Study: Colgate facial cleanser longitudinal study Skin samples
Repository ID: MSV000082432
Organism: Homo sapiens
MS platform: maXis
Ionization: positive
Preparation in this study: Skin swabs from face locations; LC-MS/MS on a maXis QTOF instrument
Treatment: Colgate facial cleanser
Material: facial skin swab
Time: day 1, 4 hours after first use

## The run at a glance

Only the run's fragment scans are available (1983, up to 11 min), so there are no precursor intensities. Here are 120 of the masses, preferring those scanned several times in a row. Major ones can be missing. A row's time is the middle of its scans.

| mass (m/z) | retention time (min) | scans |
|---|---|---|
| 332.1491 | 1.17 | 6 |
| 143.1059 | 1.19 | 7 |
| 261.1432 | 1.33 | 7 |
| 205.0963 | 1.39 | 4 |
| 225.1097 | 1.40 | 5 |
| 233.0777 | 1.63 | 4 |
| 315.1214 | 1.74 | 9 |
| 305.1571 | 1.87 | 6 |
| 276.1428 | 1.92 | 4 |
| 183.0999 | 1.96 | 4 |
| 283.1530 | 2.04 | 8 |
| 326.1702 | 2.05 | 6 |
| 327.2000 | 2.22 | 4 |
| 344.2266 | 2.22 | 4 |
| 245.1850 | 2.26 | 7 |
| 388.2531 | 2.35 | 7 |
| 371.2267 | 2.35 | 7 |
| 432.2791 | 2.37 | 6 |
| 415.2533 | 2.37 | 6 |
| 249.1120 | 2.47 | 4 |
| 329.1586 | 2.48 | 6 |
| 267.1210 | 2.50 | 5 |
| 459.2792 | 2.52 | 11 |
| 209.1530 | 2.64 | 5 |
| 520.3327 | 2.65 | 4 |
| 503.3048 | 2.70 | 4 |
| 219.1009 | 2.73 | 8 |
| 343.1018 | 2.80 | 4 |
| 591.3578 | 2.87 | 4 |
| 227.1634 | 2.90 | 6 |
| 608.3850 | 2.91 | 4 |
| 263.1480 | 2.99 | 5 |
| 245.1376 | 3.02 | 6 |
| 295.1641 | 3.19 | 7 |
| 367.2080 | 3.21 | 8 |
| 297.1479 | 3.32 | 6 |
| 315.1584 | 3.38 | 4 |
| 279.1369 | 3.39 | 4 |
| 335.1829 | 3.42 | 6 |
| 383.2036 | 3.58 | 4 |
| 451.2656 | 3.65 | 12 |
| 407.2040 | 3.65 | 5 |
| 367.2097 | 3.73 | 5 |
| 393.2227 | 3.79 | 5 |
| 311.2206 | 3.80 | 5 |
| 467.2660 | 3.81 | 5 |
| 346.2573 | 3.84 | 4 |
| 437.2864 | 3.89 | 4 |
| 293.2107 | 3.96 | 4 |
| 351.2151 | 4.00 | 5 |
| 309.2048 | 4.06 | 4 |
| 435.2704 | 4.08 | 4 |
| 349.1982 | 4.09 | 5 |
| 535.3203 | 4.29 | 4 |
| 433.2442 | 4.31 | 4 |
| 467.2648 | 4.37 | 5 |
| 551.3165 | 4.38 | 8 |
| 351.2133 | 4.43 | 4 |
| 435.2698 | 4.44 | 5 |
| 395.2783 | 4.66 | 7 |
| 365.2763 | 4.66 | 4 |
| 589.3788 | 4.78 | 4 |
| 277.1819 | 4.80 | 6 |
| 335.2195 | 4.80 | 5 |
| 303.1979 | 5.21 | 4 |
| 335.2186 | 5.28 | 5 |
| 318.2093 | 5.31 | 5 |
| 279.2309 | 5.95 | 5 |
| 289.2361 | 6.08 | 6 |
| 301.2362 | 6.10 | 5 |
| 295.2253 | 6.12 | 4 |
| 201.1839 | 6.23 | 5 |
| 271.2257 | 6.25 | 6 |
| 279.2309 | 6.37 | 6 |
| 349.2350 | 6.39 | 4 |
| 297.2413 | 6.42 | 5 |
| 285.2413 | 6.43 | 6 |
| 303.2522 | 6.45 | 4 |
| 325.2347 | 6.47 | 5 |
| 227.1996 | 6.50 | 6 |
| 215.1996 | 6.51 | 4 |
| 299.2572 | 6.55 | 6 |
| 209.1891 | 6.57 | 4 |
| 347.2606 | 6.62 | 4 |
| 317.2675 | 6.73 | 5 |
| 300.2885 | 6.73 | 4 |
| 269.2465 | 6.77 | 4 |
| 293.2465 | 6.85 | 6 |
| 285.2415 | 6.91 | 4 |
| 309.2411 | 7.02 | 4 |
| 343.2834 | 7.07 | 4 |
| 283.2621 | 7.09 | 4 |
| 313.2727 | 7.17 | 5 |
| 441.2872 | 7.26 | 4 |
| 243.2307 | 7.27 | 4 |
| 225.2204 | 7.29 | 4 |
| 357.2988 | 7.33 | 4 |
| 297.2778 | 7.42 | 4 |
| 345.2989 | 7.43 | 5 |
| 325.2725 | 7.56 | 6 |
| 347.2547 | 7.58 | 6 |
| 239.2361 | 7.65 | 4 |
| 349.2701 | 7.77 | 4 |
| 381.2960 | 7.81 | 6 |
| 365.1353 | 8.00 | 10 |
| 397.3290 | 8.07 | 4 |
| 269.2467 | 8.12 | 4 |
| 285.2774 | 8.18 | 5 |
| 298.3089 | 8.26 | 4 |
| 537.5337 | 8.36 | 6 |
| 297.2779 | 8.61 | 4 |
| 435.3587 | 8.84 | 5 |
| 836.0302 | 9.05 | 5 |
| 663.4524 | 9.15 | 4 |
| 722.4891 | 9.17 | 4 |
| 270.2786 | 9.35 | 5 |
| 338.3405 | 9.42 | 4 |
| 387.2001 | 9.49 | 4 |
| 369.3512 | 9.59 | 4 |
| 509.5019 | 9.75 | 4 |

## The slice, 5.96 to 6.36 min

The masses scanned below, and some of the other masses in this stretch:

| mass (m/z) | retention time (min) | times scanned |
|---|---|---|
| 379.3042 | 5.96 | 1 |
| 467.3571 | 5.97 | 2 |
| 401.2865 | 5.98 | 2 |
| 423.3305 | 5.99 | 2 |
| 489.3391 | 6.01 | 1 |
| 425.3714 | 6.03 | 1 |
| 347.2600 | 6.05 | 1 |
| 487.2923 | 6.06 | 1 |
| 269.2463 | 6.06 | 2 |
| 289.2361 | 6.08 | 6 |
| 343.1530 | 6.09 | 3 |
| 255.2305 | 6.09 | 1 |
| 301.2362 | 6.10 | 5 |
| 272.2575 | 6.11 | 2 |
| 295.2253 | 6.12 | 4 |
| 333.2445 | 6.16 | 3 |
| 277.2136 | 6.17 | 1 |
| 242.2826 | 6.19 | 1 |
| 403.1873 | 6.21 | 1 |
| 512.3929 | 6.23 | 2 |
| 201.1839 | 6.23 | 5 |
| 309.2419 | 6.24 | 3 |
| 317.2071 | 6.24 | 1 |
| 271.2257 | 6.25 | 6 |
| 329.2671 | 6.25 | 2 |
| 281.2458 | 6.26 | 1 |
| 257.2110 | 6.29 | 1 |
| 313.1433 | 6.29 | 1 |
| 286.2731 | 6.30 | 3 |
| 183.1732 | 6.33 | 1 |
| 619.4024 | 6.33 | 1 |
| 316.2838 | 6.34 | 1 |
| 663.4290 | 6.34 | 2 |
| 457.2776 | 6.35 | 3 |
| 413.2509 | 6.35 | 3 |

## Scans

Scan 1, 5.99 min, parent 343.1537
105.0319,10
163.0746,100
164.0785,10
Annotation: [M+H]+ of C20H22O5; best candidate, uncertain: Di(propylene glycol) dibenzoate, CC(COCC(C)OC(=O)c1ccccc1)OC(=O)c1ccccc1. Estimated probability 0.61. Likely class: Benzene and substituted derivatives.
Ranked candidates for C20H22O5 [M+H]+:
  Di(propylene glycol) dibenzoate, CC(COCC(C)OC(=O)c1ccccc1)OC(=O)c1ccccc1 61%
  2-(2-benzoyloxypropoxy)propyl benzoate, CC(COC(=O)c1ccccc1)OCC(C)OC(=O)c1ccccc1 11%
  3-(3-benzoyloxypropoxy)propyl benzoate, O=C(OCCCOCCCOC(=O)c1ccccc1)c1ccccc1 10%
  2-(1-benzoyloxypropan-2-yloxy)propyl benzoate, CC(COC(=O)c1ccccc1)OC(C)COC(=O)c1ccccc1 9%
  other 9%
Annotated peaks:
  163.0746 = C10H11O2+

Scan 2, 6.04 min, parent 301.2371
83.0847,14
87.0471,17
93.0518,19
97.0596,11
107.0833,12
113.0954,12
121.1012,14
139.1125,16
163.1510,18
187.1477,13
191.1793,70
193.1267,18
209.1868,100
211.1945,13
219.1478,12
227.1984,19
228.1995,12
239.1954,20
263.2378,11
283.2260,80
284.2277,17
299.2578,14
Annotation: The ion is C17H33O4+. Some main peaks are unassigned, so the spectrum may be mixed.

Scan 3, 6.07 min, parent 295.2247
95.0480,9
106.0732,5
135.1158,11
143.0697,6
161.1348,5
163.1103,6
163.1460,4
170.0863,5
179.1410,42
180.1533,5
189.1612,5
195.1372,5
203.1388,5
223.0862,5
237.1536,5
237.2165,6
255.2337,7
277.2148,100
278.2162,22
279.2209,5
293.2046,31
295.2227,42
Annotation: C18H31O3+; most likely C18H30O3 as [M+H]+. No structure assigned. Estimated probability 0.95.
Annotated peaks:
  95.0480 = C6H7O+
  135.1158 = C10H15+
  143.0697 = C7H11O3+
  163.1103 = C11H15O+
  195.1372 = C12H19O2+
  277.2148 = C18H29O2+

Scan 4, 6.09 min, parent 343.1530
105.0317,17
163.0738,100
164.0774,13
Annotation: Likely Di(propylene glycol) dibenzoate, CC(COCC(C)OC(=O)c1ccccc1)OC(=O)c1ccccc1 or a close isomer (C20H22O5, [M+H]+). This scan alone may not settle the call. Estimated probability 0.70.
Ranked candidates for C20H22O5 [M+H]+:
  Di(propylene glycol) dibenzoate, CC(COCC(C)OC(=O)c1ccccc1)OC(=O)c1ccccc1 47%
  2-(2-benzoyloxypropoxy)propyl benzoate, CC(COC(=O)c1ccccc1)OCC(C)OC(=O)c1ccccc1 7%
  3-(3-benzoyloxypropoxy)propyl benzoate, O=C(OCCCOCCCOC(=O)c1ccccc1)c1ccccc1 5%
  other 41%
Annotated peaks:
  163.0738 = C10H11O2+

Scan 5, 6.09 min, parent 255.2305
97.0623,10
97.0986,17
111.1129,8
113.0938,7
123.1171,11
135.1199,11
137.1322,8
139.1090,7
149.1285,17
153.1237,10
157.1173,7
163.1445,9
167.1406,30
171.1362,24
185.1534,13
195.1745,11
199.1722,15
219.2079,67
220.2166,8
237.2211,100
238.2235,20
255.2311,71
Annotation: The ion is C16H31O2+. This scan alone may not settle the call.

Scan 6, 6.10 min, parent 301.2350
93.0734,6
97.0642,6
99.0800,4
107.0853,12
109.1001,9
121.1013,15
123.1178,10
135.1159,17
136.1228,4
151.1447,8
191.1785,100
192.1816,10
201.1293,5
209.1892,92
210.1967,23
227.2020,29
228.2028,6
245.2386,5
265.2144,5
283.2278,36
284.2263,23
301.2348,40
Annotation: C17H33O4+; most likely C17H32O4 as [M+H]+. No structure assigned. Estimated probability 0.83. Likely class: Glycerolipids.
Annotated peaks:
  97.0642 = C6H9O+
  99.0800 = C6H11O+
  107.0853 = C8H11+
  109.1001 = C8H13+
  121.1013 = C9H13+
  123.1178 = C9H15+
  135.1159 = C10H15+
  191.1785 = C14H23+
  209.1892 = C14H25O+
  227.2020 = C14H27O2+
  265.2144 = C17H29O2+
  283.2278 = C17H31O3+
  301.2348 = C17H33O4+ precursor

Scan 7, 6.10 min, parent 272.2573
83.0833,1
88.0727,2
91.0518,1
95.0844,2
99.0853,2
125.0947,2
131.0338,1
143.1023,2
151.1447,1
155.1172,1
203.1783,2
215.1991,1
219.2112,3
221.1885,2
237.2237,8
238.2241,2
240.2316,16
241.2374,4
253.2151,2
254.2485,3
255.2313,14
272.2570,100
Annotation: C16H34NO2+; most likely C16H33NO2 as [M+H]+. No structure assigned. Estimated probability 0.72.
Annotated peaks:
  95.0844 = C7H11+
  125.0947 = C8H13O+
  215.1991 = C13H27O2+
  219.2112 = C16H27+
  240.2316 = C15H30NO+
  254.2485 = C16H32NO+
  255.2313 = C16H31O2+
  272.2570 = C16H34NO2+ precursor

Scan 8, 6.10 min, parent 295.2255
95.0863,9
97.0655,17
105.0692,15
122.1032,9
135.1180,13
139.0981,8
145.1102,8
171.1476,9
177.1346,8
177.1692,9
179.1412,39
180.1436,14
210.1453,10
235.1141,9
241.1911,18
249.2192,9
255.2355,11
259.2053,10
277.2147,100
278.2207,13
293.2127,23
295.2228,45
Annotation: The ion is C18H31O3+. Estimated probability 1.00.
Annotated peaks:
  95.0863 = C7H11+
  97.0655 = C6H9O+
  105.0692 = C8H9+
  249.2192 = C17H29O+
  259.2053 = C18H27O+
  277.2147 = C18H29O2+
  295.2228 = C18H31O3+ precursor

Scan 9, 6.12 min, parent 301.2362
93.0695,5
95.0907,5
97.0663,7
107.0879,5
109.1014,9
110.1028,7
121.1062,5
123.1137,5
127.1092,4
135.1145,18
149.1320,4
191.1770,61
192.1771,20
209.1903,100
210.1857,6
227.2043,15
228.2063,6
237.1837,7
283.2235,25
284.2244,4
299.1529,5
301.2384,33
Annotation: The ion is C17H33O4+. This scan alone may not settle the call.

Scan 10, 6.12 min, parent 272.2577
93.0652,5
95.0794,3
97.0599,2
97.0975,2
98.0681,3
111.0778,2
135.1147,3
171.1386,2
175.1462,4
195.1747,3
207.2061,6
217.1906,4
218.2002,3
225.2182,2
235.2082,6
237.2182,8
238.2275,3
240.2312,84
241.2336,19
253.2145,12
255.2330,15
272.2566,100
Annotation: C16H34NO2+; most likely C16H33NO2 as [M+H]+. No structure assigned. Estimated probability 0.82.
Ranked candidates for C16H33NO2 [M+H]+:
  N-(3-methoxypropyl)dodecanamide, CCCCCCCCCCCC(=O)NCCCOC 20%
  methyl 15-aminopentadecanoate, COC(=O)CCCCCCCCCCCCCCN 5%
  other 75%
Annotated peaks:
  240.2312 = C15H30NO+
  255.2330 = C16H31O2+
  272.2566 = C16H34NO2+ precursor

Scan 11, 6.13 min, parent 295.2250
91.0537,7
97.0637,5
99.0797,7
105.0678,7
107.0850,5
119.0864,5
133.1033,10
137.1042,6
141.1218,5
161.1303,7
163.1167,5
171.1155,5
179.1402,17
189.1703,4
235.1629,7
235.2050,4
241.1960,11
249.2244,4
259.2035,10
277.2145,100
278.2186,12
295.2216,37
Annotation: C18H31O3+; most likely C18H30O3 as [M+H]+. No structure assigned. Estimated probability 0.93. Likely class: Fatty Acyls.
Annotated peaks:
  91.0537 = C7H7+
  97.0637 = C6H9O+
  99.0797 = C6H11O+
  107.0850 = C8H11+
  119.0864 = C9H11+
  235.2050 = C16H27O+
  241.1960 = C18H25+
  259.2035 = C18H27O+
  277.2145 = C18H29O2+

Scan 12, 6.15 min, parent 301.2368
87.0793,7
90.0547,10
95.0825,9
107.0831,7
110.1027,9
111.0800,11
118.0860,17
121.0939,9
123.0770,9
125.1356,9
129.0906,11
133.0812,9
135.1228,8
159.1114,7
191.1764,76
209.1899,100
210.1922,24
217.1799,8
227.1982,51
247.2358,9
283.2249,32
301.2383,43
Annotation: A weak lead: MG 14:1, C17H32O4, [M+H]+.

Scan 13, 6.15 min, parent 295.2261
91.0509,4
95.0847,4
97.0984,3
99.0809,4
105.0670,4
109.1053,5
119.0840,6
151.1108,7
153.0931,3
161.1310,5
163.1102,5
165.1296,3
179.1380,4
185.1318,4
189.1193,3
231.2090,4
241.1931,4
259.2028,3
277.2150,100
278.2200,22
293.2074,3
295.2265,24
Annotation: C18H31O3+; most likely C18H30O3 as [M+H]+. No structure assigned. Estimated probability 0.91.
Annotated peaks:
  99.0809 = C6H11O+
  151.1108 = C10H15O+
  161.1310 = C12H17+
  163.1102 = C11H15O+
  241.1931 = C18H25+
  277.2150 = C18H29O2+
  295.2265 = C18H31O3+ precursor

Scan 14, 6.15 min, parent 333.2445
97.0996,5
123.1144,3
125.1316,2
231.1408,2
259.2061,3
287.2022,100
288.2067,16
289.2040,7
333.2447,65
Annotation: Neutral losses: C2H6O to 287.2022. Tentative formulas, best first: C21H33O3+, score 0.30; C18H37O3S+, score 0.19.

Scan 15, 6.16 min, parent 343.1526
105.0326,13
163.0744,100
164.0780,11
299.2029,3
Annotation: [M+H]+ of C20H22O5; best candidate, uncertain: Di(propylene glycol) dibenzoate, CC(COCC(C)OC(=O)c1ccccc1)OC(=O)c1ccccc1. Estimated probability 0.61. Likely class: Benzene and substituted derivatives.
Ranked candidates for C20H22O5 [M+H]+:
  Di(propylene glycol) dibenzoate, CC(COCC(C)OC(=O)c1ccccc1)OC(=O)c1ccccc1 61%
  2-(2-benzoyloxypropoxy)propyl benzoate, CC(COC(=O)c1ccccc1)OCC(C)OC(=O)c1ccccc1 11%
  3-(3-benzoyloxypropoxy)propyl benzoate, O=C(OCCCOCCCOC(=O)c1ccccc1)c1ccccc1 10%
  2-(1-benzoyloxypropan-2-yloxy)propyl benzoate, CC(COC(=O)c1ccccc1)OC(C)COC(=O)c1ccccc1 9%
  other 9%
Annotated peaks:
  105.0326 = C7H5O+
  163.0744 = C10H11O2+

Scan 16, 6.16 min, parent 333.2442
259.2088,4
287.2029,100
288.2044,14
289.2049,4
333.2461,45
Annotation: C18H37O3S+; most likely C18H36O3S as [M+H]+. No structure assigned. Estimated probability 0.86.
Annotated peaks:
  287.2029 = C16H31O2S+
  333.2461 = C18H37O3S+ precursor

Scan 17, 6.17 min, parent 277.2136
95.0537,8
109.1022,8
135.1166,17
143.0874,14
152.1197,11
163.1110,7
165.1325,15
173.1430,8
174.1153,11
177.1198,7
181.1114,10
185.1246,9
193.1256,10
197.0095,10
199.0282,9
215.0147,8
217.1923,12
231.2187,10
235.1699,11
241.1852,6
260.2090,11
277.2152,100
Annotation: The ion is C18H29O2+. This scan alone may not settle the call.

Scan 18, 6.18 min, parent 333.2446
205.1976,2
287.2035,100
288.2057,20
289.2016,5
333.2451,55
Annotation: C18H37O3S+; most likely C18H36O3S as [M+H]+. No structure assigned. Estimated probability 0.86.
Annotated peaks:
  287.2035 = C16H31O2S+
  333.2451 = C18H37O3S+ precursor

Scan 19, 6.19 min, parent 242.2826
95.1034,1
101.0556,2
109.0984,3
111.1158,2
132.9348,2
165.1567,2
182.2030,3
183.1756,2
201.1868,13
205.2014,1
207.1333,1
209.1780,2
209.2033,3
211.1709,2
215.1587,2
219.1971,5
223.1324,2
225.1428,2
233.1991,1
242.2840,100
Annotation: Tentative composition C16H36N+. This scan alone may not settle the call.

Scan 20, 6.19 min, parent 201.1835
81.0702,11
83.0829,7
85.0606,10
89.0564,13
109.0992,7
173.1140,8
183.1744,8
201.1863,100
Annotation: Tentative composition C12H25O2+.

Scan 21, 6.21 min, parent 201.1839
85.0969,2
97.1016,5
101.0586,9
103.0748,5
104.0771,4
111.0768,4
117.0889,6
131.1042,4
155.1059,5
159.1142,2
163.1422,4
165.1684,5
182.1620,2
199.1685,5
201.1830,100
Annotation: C12H25O2+; most likely C12H24O2 as [M+H]+. No structure assigned.

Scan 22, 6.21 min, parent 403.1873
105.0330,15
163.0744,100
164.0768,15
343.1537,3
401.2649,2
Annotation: Tentative composition C21H27N2O6+. Estimated probability 0.73.
Annotated peaks:
  105.0330 = C7H5O+
  163.0744 = C10H11O2+

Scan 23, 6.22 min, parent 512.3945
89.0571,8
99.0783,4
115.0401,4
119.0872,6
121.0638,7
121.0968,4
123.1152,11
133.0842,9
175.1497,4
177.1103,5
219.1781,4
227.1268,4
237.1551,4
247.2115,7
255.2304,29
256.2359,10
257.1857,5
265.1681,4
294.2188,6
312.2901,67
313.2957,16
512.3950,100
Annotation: Tentative composition C29H54NO6+. Estimated probability 0.60.
Annotated peaks:
  115.0401 = C5H7O3+
  121.0638 = C8H9O+
  227.1268 = C12H19O4+
  255.2304 = C16H31O2+
  312.2901 = C19H38NO2+
  512.3950 = C29H54NO6+ precursor

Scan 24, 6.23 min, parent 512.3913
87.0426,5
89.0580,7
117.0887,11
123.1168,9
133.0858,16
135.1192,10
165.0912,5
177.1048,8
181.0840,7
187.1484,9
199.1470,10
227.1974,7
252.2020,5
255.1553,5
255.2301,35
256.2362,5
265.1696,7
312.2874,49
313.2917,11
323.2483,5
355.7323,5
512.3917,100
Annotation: Tentative composition C29H54NO6+. This scan alone may not settle the call. Estimated probability 0.75.
Annotated peaks:
  87.0426 = C4H7O2+
  123.1168 = C9H15+
  165.0912 = C10H13O2+
  187.1484 = C14H19+
  199.1470 = C15H19+
  255.2301 = C16H31O2+
  312.2874 = C19H38NO2+
  512.3917 = C29H54NO6+ precursor

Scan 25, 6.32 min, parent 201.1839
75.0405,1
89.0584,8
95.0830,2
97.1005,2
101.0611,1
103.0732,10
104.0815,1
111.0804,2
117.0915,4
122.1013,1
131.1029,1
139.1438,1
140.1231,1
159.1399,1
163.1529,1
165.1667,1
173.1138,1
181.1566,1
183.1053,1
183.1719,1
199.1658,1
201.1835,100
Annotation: The ion is C12H25O2+. This scan alone may not settle the call.

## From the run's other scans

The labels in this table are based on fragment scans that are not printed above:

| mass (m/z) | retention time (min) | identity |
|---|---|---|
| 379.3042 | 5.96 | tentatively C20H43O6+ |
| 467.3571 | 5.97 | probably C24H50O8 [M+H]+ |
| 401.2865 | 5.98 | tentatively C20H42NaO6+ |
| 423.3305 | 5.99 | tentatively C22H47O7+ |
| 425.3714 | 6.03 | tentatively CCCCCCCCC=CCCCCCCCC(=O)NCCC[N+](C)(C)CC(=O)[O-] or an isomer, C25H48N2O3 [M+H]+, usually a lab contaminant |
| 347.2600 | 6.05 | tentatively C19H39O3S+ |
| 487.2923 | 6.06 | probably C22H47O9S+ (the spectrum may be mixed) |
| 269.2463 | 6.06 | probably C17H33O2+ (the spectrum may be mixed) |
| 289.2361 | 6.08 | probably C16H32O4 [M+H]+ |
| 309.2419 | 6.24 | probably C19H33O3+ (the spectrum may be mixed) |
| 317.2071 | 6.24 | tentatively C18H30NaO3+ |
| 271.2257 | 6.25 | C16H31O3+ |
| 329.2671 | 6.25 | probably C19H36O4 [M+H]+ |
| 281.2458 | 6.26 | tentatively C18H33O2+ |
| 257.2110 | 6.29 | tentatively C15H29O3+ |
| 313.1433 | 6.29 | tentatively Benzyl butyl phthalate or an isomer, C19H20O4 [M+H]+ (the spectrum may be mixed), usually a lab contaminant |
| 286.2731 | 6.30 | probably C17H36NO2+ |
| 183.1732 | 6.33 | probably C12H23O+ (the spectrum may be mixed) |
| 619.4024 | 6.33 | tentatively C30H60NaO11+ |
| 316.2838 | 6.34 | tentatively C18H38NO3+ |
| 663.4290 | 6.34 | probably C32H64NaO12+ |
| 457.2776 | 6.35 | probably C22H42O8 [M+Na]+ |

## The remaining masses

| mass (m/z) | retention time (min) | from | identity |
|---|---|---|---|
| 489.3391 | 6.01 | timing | probably [M+Na]+ of the molecule that gives 467.3571 (C24H50O8) |
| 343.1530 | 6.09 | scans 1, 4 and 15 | likely Di(propylene glycol) dibenzoate or an isomer, C20H22O5 [M+H]+, usually a lab contaminant |
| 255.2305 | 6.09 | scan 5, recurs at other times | probably C16H31O2+ (perhaps background, or a peak's tail) |
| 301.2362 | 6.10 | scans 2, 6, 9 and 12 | tentatively MG 14:1, C17H32O4 [M+H]+ |
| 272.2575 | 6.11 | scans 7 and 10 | probably C16H33NO2 [M+H]+ |
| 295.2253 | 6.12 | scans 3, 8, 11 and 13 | probably C18H30O3 [M+H]+ |
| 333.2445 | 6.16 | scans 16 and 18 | probably C18H36O3S [M+H]+ |
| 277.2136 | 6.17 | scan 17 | probably C18H29O2+ |
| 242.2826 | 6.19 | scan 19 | tentatively C16H36N+ |
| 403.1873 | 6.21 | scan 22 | tentatively C21H27N2O6+ |
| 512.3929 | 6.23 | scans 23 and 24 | tentatively C29H54NO6+ |
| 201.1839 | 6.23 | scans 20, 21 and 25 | probably C12H24O2 [M+H]+ |
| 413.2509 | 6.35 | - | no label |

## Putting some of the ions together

- At 5.97 min, 2 masses probably come from one molecule, C24H50O8: 467.3571 [M+H]+ and 489.3391 [M+Na]+.